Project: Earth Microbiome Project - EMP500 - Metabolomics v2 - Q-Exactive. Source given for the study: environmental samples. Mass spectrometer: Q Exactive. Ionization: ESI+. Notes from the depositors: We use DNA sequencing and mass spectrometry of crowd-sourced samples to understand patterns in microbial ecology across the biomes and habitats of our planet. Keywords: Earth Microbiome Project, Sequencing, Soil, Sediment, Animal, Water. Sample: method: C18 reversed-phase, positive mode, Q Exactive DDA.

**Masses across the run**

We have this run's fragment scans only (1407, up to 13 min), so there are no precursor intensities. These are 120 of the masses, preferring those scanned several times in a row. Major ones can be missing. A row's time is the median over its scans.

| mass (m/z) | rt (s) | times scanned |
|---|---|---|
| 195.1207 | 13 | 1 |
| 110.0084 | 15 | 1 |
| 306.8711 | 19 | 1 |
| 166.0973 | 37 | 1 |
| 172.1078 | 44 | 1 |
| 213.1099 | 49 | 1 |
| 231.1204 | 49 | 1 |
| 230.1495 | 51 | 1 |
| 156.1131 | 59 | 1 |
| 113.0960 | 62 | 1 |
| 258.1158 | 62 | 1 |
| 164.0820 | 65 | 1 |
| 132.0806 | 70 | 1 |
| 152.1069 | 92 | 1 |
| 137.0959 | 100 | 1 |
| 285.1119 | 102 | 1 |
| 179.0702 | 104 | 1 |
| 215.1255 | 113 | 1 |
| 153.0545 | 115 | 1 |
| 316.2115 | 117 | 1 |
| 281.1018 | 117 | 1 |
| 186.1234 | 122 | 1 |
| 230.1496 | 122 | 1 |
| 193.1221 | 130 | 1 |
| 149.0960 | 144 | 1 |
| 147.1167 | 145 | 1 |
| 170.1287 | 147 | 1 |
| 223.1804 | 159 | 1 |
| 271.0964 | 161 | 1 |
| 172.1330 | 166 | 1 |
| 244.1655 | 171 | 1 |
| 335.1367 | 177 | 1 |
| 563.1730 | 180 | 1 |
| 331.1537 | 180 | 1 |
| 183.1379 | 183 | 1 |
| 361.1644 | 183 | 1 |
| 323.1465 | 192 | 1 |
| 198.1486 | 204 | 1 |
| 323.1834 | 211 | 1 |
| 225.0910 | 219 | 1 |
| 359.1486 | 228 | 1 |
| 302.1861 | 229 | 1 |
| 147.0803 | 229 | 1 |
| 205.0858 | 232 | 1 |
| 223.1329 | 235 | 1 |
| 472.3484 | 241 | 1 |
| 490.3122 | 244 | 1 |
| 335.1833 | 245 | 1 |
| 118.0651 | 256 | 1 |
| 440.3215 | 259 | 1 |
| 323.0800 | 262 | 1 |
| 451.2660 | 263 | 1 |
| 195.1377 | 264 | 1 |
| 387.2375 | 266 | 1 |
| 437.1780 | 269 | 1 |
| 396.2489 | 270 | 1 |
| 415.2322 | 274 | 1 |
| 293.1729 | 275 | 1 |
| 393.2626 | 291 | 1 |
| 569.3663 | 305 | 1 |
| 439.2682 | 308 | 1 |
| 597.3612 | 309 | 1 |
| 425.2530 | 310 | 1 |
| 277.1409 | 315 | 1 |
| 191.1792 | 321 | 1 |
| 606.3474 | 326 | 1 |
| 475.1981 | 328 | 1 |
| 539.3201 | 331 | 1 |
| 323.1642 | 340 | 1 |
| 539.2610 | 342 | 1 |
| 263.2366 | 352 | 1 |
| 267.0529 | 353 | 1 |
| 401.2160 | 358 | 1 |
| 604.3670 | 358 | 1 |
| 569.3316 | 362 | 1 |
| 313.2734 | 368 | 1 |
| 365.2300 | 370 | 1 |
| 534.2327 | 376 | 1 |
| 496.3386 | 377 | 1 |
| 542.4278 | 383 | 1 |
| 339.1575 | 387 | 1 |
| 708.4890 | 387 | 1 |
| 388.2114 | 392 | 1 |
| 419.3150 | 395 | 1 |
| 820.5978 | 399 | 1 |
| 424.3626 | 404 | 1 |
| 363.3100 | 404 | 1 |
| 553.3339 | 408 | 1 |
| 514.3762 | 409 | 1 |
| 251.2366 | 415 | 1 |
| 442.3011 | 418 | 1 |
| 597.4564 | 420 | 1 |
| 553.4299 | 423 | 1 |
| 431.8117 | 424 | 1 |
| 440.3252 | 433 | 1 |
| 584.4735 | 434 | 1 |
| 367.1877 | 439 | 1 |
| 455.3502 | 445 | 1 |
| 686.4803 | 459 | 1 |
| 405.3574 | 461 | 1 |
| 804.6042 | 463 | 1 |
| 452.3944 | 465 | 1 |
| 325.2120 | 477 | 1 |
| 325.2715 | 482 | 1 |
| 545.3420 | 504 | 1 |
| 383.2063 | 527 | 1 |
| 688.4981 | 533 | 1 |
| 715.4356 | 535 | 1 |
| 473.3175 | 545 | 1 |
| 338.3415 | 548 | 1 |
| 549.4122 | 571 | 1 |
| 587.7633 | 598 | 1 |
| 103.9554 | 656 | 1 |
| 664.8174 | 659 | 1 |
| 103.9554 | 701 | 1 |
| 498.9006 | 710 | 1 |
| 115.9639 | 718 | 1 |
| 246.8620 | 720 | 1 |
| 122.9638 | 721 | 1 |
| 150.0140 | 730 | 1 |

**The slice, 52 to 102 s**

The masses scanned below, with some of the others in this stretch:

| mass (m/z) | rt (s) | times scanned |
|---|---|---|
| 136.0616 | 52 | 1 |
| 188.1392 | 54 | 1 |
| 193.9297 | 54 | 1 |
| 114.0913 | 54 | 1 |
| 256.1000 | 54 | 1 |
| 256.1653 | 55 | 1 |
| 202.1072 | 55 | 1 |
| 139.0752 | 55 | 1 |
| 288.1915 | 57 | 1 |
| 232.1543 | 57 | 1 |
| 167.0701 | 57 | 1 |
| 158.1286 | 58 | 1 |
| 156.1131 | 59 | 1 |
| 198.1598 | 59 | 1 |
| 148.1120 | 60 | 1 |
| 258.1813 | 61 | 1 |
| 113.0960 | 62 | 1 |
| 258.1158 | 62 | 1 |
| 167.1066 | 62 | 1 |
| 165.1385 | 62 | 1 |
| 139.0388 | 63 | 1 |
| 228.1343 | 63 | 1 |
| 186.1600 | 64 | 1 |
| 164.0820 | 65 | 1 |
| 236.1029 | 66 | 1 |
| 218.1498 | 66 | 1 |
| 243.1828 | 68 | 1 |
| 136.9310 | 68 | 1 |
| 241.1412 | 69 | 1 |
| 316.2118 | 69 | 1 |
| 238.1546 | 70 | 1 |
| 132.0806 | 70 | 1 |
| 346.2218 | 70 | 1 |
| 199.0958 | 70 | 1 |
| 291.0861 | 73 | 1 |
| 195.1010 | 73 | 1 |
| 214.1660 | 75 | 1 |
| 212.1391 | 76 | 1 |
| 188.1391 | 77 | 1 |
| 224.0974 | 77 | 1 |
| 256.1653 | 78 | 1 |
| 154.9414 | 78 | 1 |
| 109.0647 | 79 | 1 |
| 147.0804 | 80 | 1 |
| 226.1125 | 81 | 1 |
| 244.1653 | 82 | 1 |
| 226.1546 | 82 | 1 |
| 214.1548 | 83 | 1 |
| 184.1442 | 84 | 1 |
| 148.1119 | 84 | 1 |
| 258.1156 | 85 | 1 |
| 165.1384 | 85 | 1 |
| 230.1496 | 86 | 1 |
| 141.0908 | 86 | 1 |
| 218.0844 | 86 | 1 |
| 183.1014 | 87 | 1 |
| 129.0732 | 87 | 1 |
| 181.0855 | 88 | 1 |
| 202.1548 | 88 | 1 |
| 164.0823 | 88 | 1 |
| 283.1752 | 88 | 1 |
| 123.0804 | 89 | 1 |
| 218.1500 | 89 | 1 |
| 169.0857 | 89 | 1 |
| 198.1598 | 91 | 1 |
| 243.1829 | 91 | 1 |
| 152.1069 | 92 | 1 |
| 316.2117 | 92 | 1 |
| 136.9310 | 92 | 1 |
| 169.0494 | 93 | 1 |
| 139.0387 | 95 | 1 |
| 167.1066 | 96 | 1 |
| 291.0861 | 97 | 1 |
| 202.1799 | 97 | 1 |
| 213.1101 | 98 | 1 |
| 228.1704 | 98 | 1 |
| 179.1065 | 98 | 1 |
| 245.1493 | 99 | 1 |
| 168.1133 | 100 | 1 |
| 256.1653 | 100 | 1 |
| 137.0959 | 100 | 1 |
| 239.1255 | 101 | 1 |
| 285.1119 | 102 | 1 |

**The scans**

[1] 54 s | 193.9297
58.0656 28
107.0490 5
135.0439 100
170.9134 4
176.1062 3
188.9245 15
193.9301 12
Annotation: No confident formula. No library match.

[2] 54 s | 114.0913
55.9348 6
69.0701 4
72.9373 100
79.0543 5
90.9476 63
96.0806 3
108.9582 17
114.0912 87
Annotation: Best ion formula, uncertain: C6H12NO+. Much of the strong signal is not assigned to this ion.

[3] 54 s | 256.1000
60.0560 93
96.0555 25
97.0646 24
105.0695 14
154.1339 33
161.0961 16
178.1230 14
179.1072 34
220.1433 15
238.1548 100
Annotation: Small ions: 105.0695 C8H9+, 97.0646 C6H9O+, 96.0555 C4H6N3+. No confident formula. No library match.

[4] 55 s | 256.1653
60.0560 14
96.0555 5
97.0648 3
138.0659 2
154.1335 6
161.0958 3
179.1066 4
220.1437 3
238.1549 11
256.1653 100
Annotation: Likely formula C12H21N3O3 ([M+H]+, ion C12H22N3O3+).
Annotated peaks: 256.1653 C12H22N3O3+ precursor; 238.1549 C12H20N3O2+ loss of H2O; 220.1437 C12H18N3O+ loss of 2 H2O; 179.1066 C11H15O2+ loss of CH7N3O; 161.0958 C11H13O+; 154.1335 C8H16N3+; 138.0659 C6H8N3O+; 97.0648 C6H9O+; 96.0555 C4H6N3+

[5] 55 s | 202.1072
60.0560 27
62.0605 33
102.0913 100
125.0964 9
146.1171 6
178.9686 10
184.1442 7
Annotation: Best ion formula, uncertain: C9H16NO4+.
Annotated peaks: 146.1171 C7H16NO2+ loss of C2O2; 125.0964 C8H13O+ loss of CH3NO3; 102.0913 C5H12NO+; 62.0605 C2H8NO+

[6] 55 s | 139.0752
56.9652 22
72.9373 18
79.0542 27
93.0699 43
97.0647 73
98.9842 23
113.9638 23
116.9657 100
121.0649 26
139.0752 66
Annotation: Ion formula C8H11O2+; adduct and structure open.
Annotated peaks: 139.0752 C8H11O2+ precursor; 121.0649 C8H9O+ loss of H2O; 97.0647 C6H9O+ loss of C2H2O; 93.0699 C7H9+ loss of CH2O2; 79.0542 C6H7+ loss of C2H4O2

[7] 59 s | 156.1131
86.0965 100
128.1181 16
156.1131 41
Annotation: Likely formula C7H13N3O ([M+H]+, ion C7H14N3O+).
Ranked candidates for C7H13N3O [M+H]+: 2-amino-4-butyl-1,4-dihydroimidazol-5-one, CCCCC1N=C(N)NC1=O: 15%; 2-amino-4,4-diethyl-1H-imidazol-5-one, CCC1(CC)N=C(N)NC1=O: 10%; 2-amino-4-(2-methylpropyl)-1,4-dihydroimidazol-5-one, CC(C)CC1N=C(N)NC1=O: 5%; not listed: 70%
Annotated peaks: 156.1131 C7H14N3O+ precursor; 128.1181 C6H14N3+ loss of CO; 86.0965 C5H12N+ loss of C2H2N2O

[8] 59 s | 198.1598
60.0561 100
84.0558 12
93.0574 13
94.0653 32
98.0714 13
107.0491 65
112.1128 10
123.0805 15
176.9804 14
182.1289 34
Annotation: Best ion formula, uncertain: C10H20N3O+. This ion alone may not settle the call.
Annotated peaks: 182.1289 C9H16N3O+ loss of CH4; 123.0805 C8H11O+ loss of C2H9N3; 112.1128 C7H14N+ loss of C3H6N2O; 107.0491 C7H7O+; 98.0714 C4H8N3+; 94.0653 C6H8N+; 93.0574 C6H7N+•; 84.0558 C3H6N3+

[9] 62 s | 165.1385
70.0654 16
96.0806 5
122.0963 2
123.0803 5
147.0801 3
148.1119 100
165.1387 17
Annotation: Likely formula C10H16N2 ([M+H]+, ion C10H17N2+).
Annotated peaks: 165.1387 C10H17N2+ precursor; 148.1119 C10H14N+ loss of NH3; 96.0806 C6H10N+ loss of C4H7N; 70.0654 C4H8N+ loss of C6H9N

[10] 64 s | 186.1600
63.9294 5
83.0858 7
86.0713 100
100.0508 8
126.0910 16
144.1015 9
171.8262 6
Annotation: Likely formula C9H19N3O ([M+H]+, ion C9H20N3O+).
Annotated peaks: 126.0910 C7H12NO+ loss of C2H8N2; 100.0508 C3H6N3O+ loss of C6H14; 86.0713 C3H8N3+; 83.0858 C6H11+

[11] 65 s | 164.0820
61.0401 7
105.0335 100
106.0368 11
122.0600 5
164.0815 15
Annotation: Likely formula C8H9N3O ([M+H]+, ion C8H10N3O+). Class: Benzene and substituted derivatives.
Ranked candidates for C8H9N3O [M+H]+: N-(diaminomethylidene)benzamide, NC(N)=NC(=O)c1ccccc1: 48%; not listed: 52%
Annotated peaks: 164.0815 C8H10N3O+ precursor; 122.0600 C7H8NO+ loss of CH2N2; 105.0335 C7H5O+ loss of CH5N3

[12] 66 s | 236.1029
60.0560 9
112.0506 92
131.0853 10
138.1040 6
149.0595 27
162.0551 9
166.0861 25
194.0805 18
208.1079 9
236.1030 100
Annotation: Likely formula C11H13N3O3 ([M+H]+, ion C11H14N3O3+).
Annotated peaks: 236.1030 C11H14N3O3+ precursor; 208.1079 C10H14N3O2+ loss of CO; 194.0805 C10H12NO3+ loss of CH2N2; 166.0861 C9H12NO2+ loss of C2H2N2O; 162.0551 C9H8NO2+ loss of C2H6N2O; 149.0595 C9H9O2+ loss of C2H5N3O; 131.0853 C10H11+; 112.0506 C4H6N3O+

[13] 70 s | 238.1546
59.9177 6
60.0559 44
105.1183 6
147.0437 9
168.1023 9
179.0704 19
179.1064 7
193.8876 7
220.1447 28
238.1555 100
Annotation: Best ion formula, uncertain: C12H20N3O2+.
Annotated peaks: 238.1555 C12H20N3O2+ precursor; 220.1447 C12H18N3O+ loss of H2O; 179.1064 C11H15O2+ loss of CH5N3; 168.1023 C9H14NO2+ loss of C3H6N2

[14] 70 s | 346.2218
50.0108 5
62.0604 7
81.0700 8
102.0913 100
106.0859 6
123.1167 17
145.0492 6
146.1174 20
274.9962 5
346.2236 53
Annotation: Likely formula C17H31NO6 ([M+H]+, ion C17H32NO6+).
Ranked candidates for C17H31NO6 [M+H]+: CC1(C)CC(OC(=O)CCC(=O)OCCO)CC(C)(C)N1CCO (in silico): 16%; CC1(C)CC(OCCOC(=O)CCC(=O)O)CC(C)(C)N1CCO (in silico): 5%; not listed: 79%
Annotated peaks: 346.2236 C17H32NO6+ precursor; 146.1174 C7H16NO2+; 145.0492 C6H9O4+; 123.1167 C9H15+; 106.0859 C4H12NO2+; 102.0913 C5H12NO+; 81.0700 C6H9+; 62.0604 C2H8NO+

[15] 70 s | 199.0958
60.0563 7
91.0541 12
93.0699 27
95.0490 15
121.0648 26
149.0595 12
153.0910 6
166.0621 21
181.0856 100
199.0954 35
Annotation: Likely formula C10H14O4 ([M+H]+, ion C10H15O4+). Class: Phenols.
Annotated peaks: 199.0954 C10H15O4+ precursor; 181.0856 C10H13O3+ loss of H2O; 166.0621 C9H10O3+•; 153.0910 C9H13O2+ loss of CH2O2; 149.0595 C9H9O2+; 121.0648 C8H9O+ loss of C2H6O3; 95.0490 C6H7O+; 93.0699 C7H9+; 91.0541 C7H7+

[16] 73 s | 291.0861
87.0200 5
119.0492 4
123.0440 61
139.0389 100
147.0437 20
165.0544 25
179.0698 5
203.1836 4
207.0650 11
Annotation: [M+H]+, C15H14O6, Oc1cc(O)c2c(c1)OC(c1ccc(O)c(O)c1)C(O)C2, epicatechin [level 2] The spectrum does not separate it from 3`,4,4`,5,7-Pentahydroxyflavan (Oc1cc(O)c2c(c1)OC(c1ccc(O)c(O)c1)CC2O). Belongs to Phenylpropanoids and polyketides > Flavonoids.
Annotated peaks: 207.0650 C11H11O4+ loss of C4H4O2; 179.0698 C10H11O3+; 165.0544 C9H9O3+; 147.0437 C9H7O2+; 139.0389 C7H7O3+; 123.0440 C7H7O2+; 119.0492 C8H7O+

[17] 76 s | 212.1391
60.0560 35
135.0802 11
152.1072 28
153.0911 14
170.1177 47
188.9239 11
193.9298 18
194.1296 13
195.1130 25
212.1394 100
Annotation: Ion formula C10H18N3O2+; adduct and structure open.
Ranked candidates for C10H17N3O2 [M+H]+: NC1=NCC2CCCCC2(CC(=O)O)N1: 5%; N=C(N)N1C2CCC1CC(CC(=O)O)C2 (in silico): 5%; NC(N)=NCC1(CC(=O)O)CC=CCC1 (in silico): 4%; not listed: 86%
Annotated peaks: 212.1394 C10H18N3O2+ precursor; 195.1130 C10H15N2O2+ loss of NH3; 194.1296 C10H16N3O+ loss of H2O; 170.1177 C9H16NO2+ loss of CH2N2; 153.0911 C9H13O2+ loss of CH5N3; 152.1072 C9H14NO+ loss of CH4N2O; 135.0802 C9H11O+ loss of CH7N3O

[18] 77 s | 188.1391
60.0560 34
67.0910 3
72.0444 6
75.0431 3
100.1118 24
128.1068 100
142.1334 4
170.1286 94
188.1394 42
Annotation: Likely formula C8H17N3O2 ([M+H]+, ion C8H18N3O2+).
Ranked candidates for C8H17N3O2 [M+H]+: 2-(diaminomethylideneamino)heptanoic acid, CCCCCC(N=C(N)N)C(=O)O: 19%; 5-(diaminomethylideneamino)-2-ethylpentanoic acid, CCC(CCCN=C(N)N)C(=O)O: 3%; not listed: 78%
Annotated peaks: 188.1394 C8H18N3O2+ precursor; 170.1286 C8H16N3O+ loss of H2O; 142.1334 C7H16N3+ loss of CH2O2; 128.1068 C7H14NO+ loss of CH4N2O; 100.1118 C6H14N+ loss of C2H4N2O2; 72.0444 C3H6NO+

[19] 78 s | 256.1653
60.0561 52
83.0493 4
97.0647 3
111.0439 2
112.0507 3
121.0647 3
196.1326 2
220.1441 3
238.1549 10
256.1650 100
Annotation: Ion formula C12H22N3O3+; adduct and structure open.
Annotated peaks: 256.1650 C12H22N3O3+ precursor; 238.1549 C12H20N3O2+ loss of H2O; 220.1441 C12H18N3O+ loss of 2 H2O; 196.1326 C11H18NO2+ loss of CH4N2O; 121.0647 C8H9O+; 112.0507 C4H6N3O+; 111.0439 C6H7O2+; 97.0647 C6H9O+; 83.0493 C5H7O+

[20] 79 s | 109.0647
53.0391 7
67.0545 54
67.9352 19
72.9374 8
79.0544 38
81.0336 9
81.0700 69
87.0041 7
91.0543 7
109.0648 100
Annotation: Ion formula C7H9O+; adduct and structure open.
Annotated peaks: 109.0648 C7H9O+ precursor; 91.0543 C7H7+ loss of H2O; 81.0700 C6H9+ loss of CO; 81.0336 C5H5O+ loss of C2H4; 79.0544 C6H7+ loss of CH2O; 67.0545 C5H7+ loss of C2H2O; 53.0391 C4H5+ loss of C3H4O

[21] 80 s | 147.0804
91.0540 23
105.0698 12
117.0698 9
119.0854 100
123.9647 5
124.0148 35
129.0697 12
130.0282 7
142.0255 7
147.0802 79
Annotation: Ion formula C10H11O+; adduct and structure open.
Annotated peaks: 147.0802 C10H11O+ precursor; 129.0697 C10H9+ loss of H2O; 119.0854 C9H11+ loss of CO; 117.0698 C9H9+ loss of CH2O; 105.0698 C8H9+ loss of C2H2O; 91.0540 C7H7+ loss of C3H4O

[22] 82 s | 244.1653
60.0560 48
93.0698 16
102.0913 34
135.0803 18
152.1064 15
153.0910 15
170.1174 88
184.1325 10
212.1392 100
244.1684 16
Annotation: Best ion formula, uncertain: C11H22N3O3+.
Annotated peaks: 212.1392 C10H18N3O2+ loss of CH4O; 184.1325 C10H18NO2+ loss of CH4N2O; 170.1174 C9H16NO2+ loss of C2H6N2O; 153.0910 C9H13O2+ loss of C2H9N3O; 152.1064 C9H14NO+ loss of C2H8N2O2; 135.0803 C9H11O+; 102.0913 C5H12NO+; 93.0698 C7H9+

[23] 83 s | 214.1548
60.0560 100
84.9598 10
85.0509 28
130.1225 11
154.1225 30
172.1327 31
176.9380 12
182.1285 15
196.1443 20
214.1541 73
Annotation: Ion formula C10H20N3O2+; adduct and structure open.
Annotated peaks: 214.1541 C10H20N3O2+ precursor; 196.1443 C10H18N3O+ loss of H2O; 182.1285 C9H16N3O+ loss of CH4O; 172.1327 C9H18NO2+ loss of CH2N2; 154.1225 C9H16NO+ loss of CH4N2O; 130.1225 C7H16NO+ loss of C3H4N2O

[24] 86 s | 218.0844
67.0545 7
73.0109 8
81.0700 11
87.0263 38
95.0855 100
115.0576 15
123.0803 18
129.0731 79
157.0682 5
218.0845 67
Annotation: Ion formula C9H16NO3S+; adduct and structure open.
Annotated peaks: 218.0845 C9H16NO3S+ precursor; 157.0682 C8H13OS+ loss of CH3NO2; 129.0731 C7H13S+ loss of C2H3NO3; 123.0803 C8H11O+ loss of CH5NO2S; 115.0576 C6H11S+; 95.0855 C7H11+; 87.0263 C4H7S+; 81.0700 C6H9+; 73.0109 C3H5S+; 67.0545 C5H7+

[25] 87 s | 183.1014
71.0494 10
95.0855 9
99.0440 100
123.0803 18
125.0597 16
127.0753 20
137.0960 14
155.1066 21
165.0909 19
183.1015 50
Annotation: Ion formula C10H15O3+; adduct and structure open.
Annotated peaks: 183.1015 C10H15O3+ precursor; 165.0909 C10H13O2+ loss of H2O; 155.1066 C9H15O2+ loss of CO; 137.0960 C9H13O+ loss of CH2O2; 127.0753 C7H11O2+ loss of C3H4O; 125.0597 C7H9O2+ loss of C3H6O; 123.0803 C8H11O+ loss of C2H4O2; 99.0440 C5H7O2+ loss of C5H8O; 95.0855 C7H11+ loss of C3H4O3; 71.0494 C4H7O+

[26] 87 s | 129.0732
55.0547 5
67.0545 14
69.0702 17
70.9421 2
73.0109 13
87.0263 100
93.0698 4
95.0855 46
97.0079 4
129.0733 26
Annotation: Ion formula C7H13S+; adduct and structure open.
Annotated peaks: 129.0733 C7H13S+ precursor; 95.0855 C7H11+ loss of H2S; 87.0263 C4H7S+ loss of C3H6; 73.0109 C3H5S+ loss of C4H8; 69.0702 C5H9+ loss of C2H4S; 67.0545 C5H7+ loss of C2H6S; 55.0547 C4H7+ loss of C3H6S

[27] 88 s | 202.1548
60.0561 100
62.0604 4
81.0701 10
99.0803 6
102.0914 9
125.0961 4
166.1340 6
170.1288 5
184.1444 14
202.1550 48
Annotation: Likely formula C9H19N3O2 ([M+H]+, ion C9H20N3O2+).
Annotated peaks: 202.1550 C9H20N3O2+ precursor; 184.1444 C9H18N3O+ loss of H2O; 170.1288 C8H16N3O+ loss of CH4O; 166.1340 C9H16N3+ loss of 2 H2O; 102.0914 C5H12NO+; 99.0803 C6H11O+; 81.0701 C6H9+

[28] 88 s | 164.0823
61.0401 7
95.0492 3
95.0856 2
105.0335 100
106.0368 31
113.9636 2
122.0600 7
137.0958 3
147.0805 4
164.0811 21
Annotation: Likely formula C8H9N3O ([M+H]+, ion C8H10N3O+). Class: Benzene and substituted derivatives.
Ranked candidates for C8H9N3O [M+H]+: N-(diaminomethylidene)benzamide, NC(N)=NC(=O)c1ccccc1: 48%; not listed: 52%
Annotated peaks: 164.0811 C8H10N3O+ precursor; 122.0600 C7H8NO+ loss of CH2N2; 105.0335 C7H5O+ loss of CH5N3

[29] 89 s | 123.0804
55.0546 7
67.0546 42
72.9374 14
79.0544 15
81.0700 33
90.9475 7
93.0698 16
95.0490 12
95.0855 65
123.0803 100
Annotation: Ion formula C8H11O+; adduct and structure open.
Annotated peaks: 123.0803 C8H11O+ precursor; 95.0855 C7H11+ loss of CO; 95.0490 C6H7O+ loss of C2H4; 93.0698 C7H9+ loss of CH2O; 81.0700 C6H9+ loss of C2H2O; 79.0544 C6H7+ loss of C2H4O; 67.0546 C5H7+ loss of C3H4O; 55.0546 C4H7+ loss of C4H4O

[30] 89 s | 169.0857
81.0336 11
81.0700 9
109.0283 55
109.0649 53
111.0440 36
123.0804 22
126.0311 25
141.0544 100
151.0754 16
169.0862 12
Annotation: Ion formula C9H13O3+; adduct and structure open.
Annotated peaks: 169.0862 C9H13O3+ precursor; 151.0754 C9H11O2+ loss of H2O; 141.0544 C7H9O3+ loss of C2H4; 126.0311 C6H6O3+•; 123.0804 C8H11O+ loss of CH2O2; 111.0440 C6H7O2+ loss of C3H6O; 109.0649 C7H9O+ loss of C2H4O2; 109.0283 C6H5O2+ loss of C3H8O; 81.0700 C6H9+ loss of C3H4O3; 81.0336 C5H5O+ loss of C4H8O2

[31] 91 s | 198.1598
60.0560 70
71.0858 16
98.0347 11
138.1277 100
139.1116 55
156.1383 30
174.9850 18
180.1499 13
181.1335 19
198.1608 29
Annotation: Ion formula C10H20N3O+; adduct and structure open.
Annotated peaks: 198.1608 C10H20N3O+ precursor; 181.1335 C10H17N2O+ loss of NH3; 180.1499 C10H18N3+ loss of H2O; 156.1383 C9H18NO+ loss of CH2N2; 139.1116 C9H15O+ loss of CH5N3; 138.1277 C9H16N+ loss of CH4N2O; 98.0347 C3H4N3O+; 71.0858 C5H11+

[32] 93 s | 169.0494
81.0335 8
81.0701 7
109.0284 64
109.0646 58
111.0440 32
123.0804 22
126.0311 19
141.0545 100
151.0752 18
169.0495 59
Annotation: Ion formula C8H9O4+; adduct and structure open.
Annotated peaks: 169.0495 C8H9O4+ precursor; 141.0545 C7H9O3+ loss of CO; 126.0311 C6H6O3+•; 111.0440 C6H7O2+ loss of C2H2O2; 109.0284 C6H5O2+ loss of C2H4O2; 81.0701 C6H9+ loss of C2O4; 81.0335 C5H5O+ loss of C3H4O3

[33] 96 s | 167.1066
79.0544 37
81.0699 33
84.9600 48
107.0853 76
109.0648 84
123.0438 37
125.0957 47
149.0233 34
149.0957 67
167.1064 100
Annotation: Ion formula C10H15O2+; adduct and structure open.
Annotated peaks: 167.1064 C10H15O2+ precursor; 149.0957 C10H13O+ loss of H2O; 125.0957 C8H13O+ loss of C2H2O; 123.0438 C7H7O2+ loss of C3H8; 109.0648 C7H9O+ loss of C3H6O; 107.0853 C8H11+ loss of C2H4O2; 81.0699 C6H9+ loss of C4H6O2; 79.0544 C6H7+ loss of C4H8O2

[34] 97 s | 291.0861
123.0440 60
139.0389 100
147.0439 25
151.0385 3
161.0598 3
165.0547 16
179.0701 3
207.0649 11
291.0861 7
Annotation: Neutral formula C15H14O6 ([M+H]+); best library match epicatechin, SMILES Oc1cc(O)c2c(c1)OC(c1ccc(O)c(O)c1)C(O)C2. Alternative with the same formula: 3`,4,4`,5,7-Pentahydroxyflavan (Oc1cc(O)c2c(c1)OC(c1ccc(O)c(O)c1)CC2O). Compound class: Phenylpropanoids and polyketides > Flavonoids.
Annotated peaks: 291.0861 C15H15O6+ precursor; 207.0649 C11H11O4+ loss of C4H4O2; 179.0701 C10H11O3+; 165.0547 C9H9O3+; 161.0598 C10H9O2+; 151.0385 C8H7O3+; 147.0439 C9H7O2+; 139.0389 C7H7O3+; 123.0440 C7H7O2+

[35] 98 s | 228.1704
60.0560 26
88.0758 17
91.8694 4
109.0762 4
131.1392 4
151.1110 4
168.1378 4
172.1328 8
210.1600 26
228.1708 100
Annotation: Likely formula C11H21N3O2 ([M+H]+, ion C11H22N3O2+).
Annotated peaks: 228.1708 C11H22N3O2+ precursor; 210.1600 C11H20N3O+ loss of H2O; 172.1328 C9H18NO2+ loss of C2H4N2; 168.1378 C10H18NO+ loss of CH4N2O; 151.1110 C10H15O+ loss of CH7N3O; 109.0762 C6H9N2+; 88.0758 C4H10NO+

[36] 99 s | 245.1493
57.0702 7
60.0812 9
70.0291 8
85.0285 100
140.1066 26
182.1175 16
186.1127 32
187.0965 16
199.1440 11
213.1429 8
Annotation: Likely formula C11H20N2O4 ([M+H]+, ion C11H21N2O4+). Class: Carboxylic acids and derivatives.
Annotated peaks: 199.1440 C10H19N2O2+ loss of CH2O2; 187.0965 C9H15O4+ loss of C2H6N2; 186.1127 C9H16NO3+ loss of C2H5NO; 182.1175 C10H16NO2+ loss of CH5NO2; 140.1066 C8H14NO+; 85.0285 C4H5O2+; 70.0291 C3H4NO+; 60.0812 C3H10N+; 57.0702 C4H9+

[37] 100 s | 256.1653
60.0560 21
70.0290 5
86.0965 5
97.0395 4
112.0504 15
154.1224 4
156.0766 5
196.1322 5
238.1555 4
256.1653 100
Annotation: Likely formula C12H21N3O3 ([M+H]+, ion C12H22N3O3+).
Annotated peaks: 256.1653 C12H22N3O3+ precursor; 238.1555 C12H20N3O2+ loss of H2O; 196.1322 C11H18NO2+ loss of CH4N2O; 156.0766 C6H10N3O2+; 154.1224 C9H16NO+; 112.0504 C4H6N3O+; 97.0395 C4H5N2O+; 86.0965 C5H12N+; 70.0290 C3H4NO+

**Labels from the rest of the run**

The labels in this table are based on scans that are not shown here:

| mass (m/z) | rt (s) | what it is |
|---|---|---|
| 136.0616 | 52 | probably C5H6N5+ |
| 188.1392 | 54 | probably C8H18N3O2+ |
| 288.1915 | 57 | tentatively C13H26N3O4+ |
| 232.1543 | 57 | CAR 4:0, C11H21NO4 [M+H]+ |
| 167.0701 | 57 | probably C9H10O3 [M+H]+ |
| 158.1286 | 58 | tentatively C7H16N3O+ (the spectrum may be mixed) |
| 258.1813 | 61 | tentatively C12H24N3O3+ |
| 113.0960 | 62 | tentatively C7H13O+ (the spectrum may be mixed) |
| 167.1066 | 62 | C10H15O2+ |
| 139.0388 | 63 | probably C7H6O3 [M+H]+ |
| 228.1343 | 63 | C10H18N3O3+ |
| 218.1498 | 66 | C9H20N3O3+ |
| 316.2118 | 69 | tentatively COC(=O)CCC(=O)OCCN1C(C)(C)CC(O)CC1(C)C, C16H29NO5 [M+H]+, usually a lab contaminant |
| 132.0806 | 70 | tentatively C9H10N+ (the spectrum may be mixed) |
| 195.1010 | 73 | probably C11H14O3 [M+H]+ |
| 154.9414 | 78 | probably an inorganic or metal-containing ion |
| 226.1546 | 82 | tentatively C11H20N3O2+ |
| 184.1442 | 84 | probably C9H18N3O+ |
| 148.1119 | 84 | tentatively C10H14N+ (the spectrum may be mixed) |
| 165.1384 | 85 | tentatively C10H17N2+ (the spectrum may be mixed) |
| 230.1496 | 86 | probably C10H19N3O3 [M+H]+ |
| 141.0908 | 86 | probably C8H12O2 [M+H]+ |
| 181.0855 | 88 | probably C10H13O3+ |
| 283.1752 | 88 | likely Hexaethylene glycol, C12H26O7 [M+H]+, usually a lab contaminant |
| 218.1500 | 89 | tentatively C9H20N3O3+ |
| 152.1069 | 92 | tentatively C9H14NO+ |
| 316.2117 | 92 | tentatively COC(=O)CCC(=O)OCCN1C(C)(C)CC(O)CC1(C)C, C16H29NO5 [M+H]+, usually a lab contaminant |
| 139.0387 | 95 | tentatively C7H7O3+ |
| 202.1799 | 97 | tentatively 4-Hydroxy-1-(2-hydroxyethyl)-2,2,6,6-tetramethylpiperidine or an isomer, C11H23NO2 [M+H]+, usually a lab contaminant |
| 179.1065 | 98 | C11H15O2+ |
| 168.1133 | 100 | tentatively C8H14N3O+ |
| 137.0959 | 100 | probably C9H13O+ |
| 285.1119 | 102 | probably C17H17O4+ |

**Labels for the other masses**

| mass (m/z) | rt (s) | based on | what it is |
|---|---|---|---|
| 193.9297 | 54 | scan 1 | unknown |
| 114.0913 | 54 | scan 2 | tentatively C6H12NO+ (the spectrum may be mixed) |
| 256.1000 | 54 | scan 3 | unknown |
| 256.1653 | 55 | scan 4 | probably C12H21N3O3 [M+H]+ |
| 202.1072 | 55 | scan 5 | tentatively C9H16NO4+ |
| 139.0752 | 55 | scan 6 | C8H11O2+ |
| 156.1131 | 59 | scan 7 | probably C7H13N3O [M+H]+ |
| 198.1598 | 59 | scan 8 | tentatively C10H20N3O+ |
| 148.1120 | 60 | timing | probably [M+H-NH3]+ of the molecule that gives 165.1385 (C10H16N2) |
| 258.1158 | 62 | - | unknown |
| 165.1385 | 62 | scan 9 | probably C10H16N2 [M+H]+ |
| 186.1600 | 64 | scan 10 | probably C9H19N3O [M+H]+ |
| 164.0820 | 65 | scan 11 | probably C8H9N3O [M+H]+ |
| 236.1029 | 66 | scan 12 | probably C11H13N3O3 [M+H]+ |
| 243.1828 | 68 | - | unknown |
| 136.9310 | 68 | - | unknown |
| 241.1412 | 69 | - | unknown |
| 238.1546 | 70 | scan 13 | tentatively C12H20N3O2+ |
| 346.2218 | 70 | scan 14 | probably C17H31NO6 [M+H]+ |
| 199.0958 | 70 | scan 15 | probably C10H14O4 [M+H]+ |
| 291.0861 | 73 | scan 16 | putatively epicatechin or an isomer, C15H14O6 [M+H]+ |
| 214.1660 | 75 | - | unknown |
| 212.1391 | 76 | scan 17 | C10H18N3O2+ |
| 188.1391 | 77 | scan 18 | probably C8H17N3O2 [M+H]+ |
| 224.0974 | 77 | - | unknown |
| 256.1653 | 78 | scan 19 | C12H22N3O3+ |
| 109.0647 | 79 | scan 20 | C7H9O+ |
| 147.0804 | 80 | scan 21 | C10H11O+ |
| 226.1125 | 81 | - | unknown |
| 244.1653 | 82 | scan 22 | tentatively C11H22N3O3+ |
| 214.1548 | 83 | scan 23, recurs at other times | C10H20N3O2+ (perhaps background, or a peak's tail) |
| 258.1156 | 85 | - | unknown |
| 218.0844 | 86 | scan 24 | C9H16NO3S+ |
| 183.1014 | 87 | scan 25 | C10H15O3+ |
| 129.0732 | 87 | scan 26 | C7H13S+ |
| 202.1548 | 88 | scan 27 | probably C9H19N3O2 [M+H]+ |
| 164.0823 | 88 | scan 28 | probably C8H9N3O [M+H]+ |
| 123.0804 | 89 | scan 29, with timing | probably [M+H-H2O]+ of the molecule that gives 141.0908 (C8H12O2) |
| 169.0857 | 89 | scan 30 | C9H13O3+ |
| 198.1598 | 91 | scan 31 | C10H20N3O+ |
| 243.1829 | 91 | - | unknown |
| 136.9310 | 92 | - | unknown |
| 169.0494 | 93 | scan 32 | C8H9O4+ |
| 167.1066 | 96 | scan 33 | C10H15O2+ |
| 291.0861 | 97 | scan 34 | putatively epicatechin or an isomer, C15H14O6 [M+H]+ |
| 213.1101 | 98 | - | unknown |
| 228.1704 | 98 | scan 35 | probably C11H21N3O2 [M+H]+ |
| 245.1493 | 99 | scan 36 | probably C11H20N2O4 [M+H]+ |
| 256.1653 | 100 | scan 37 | probably C12H21N3O3 [M+H]+ |
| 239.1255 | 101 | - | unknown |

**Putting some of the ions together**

- At 62 s, 2 masses probably come from one molecule, C10H16N2: 165.1385 [M+H]+ and 148.1120 [M+H-NH3]+.
- At 86 s, 2 masses probably come from one molecule, C8H12O2: 141.0908 [M+H]+ and 123.0804 [M+H-H2O]+.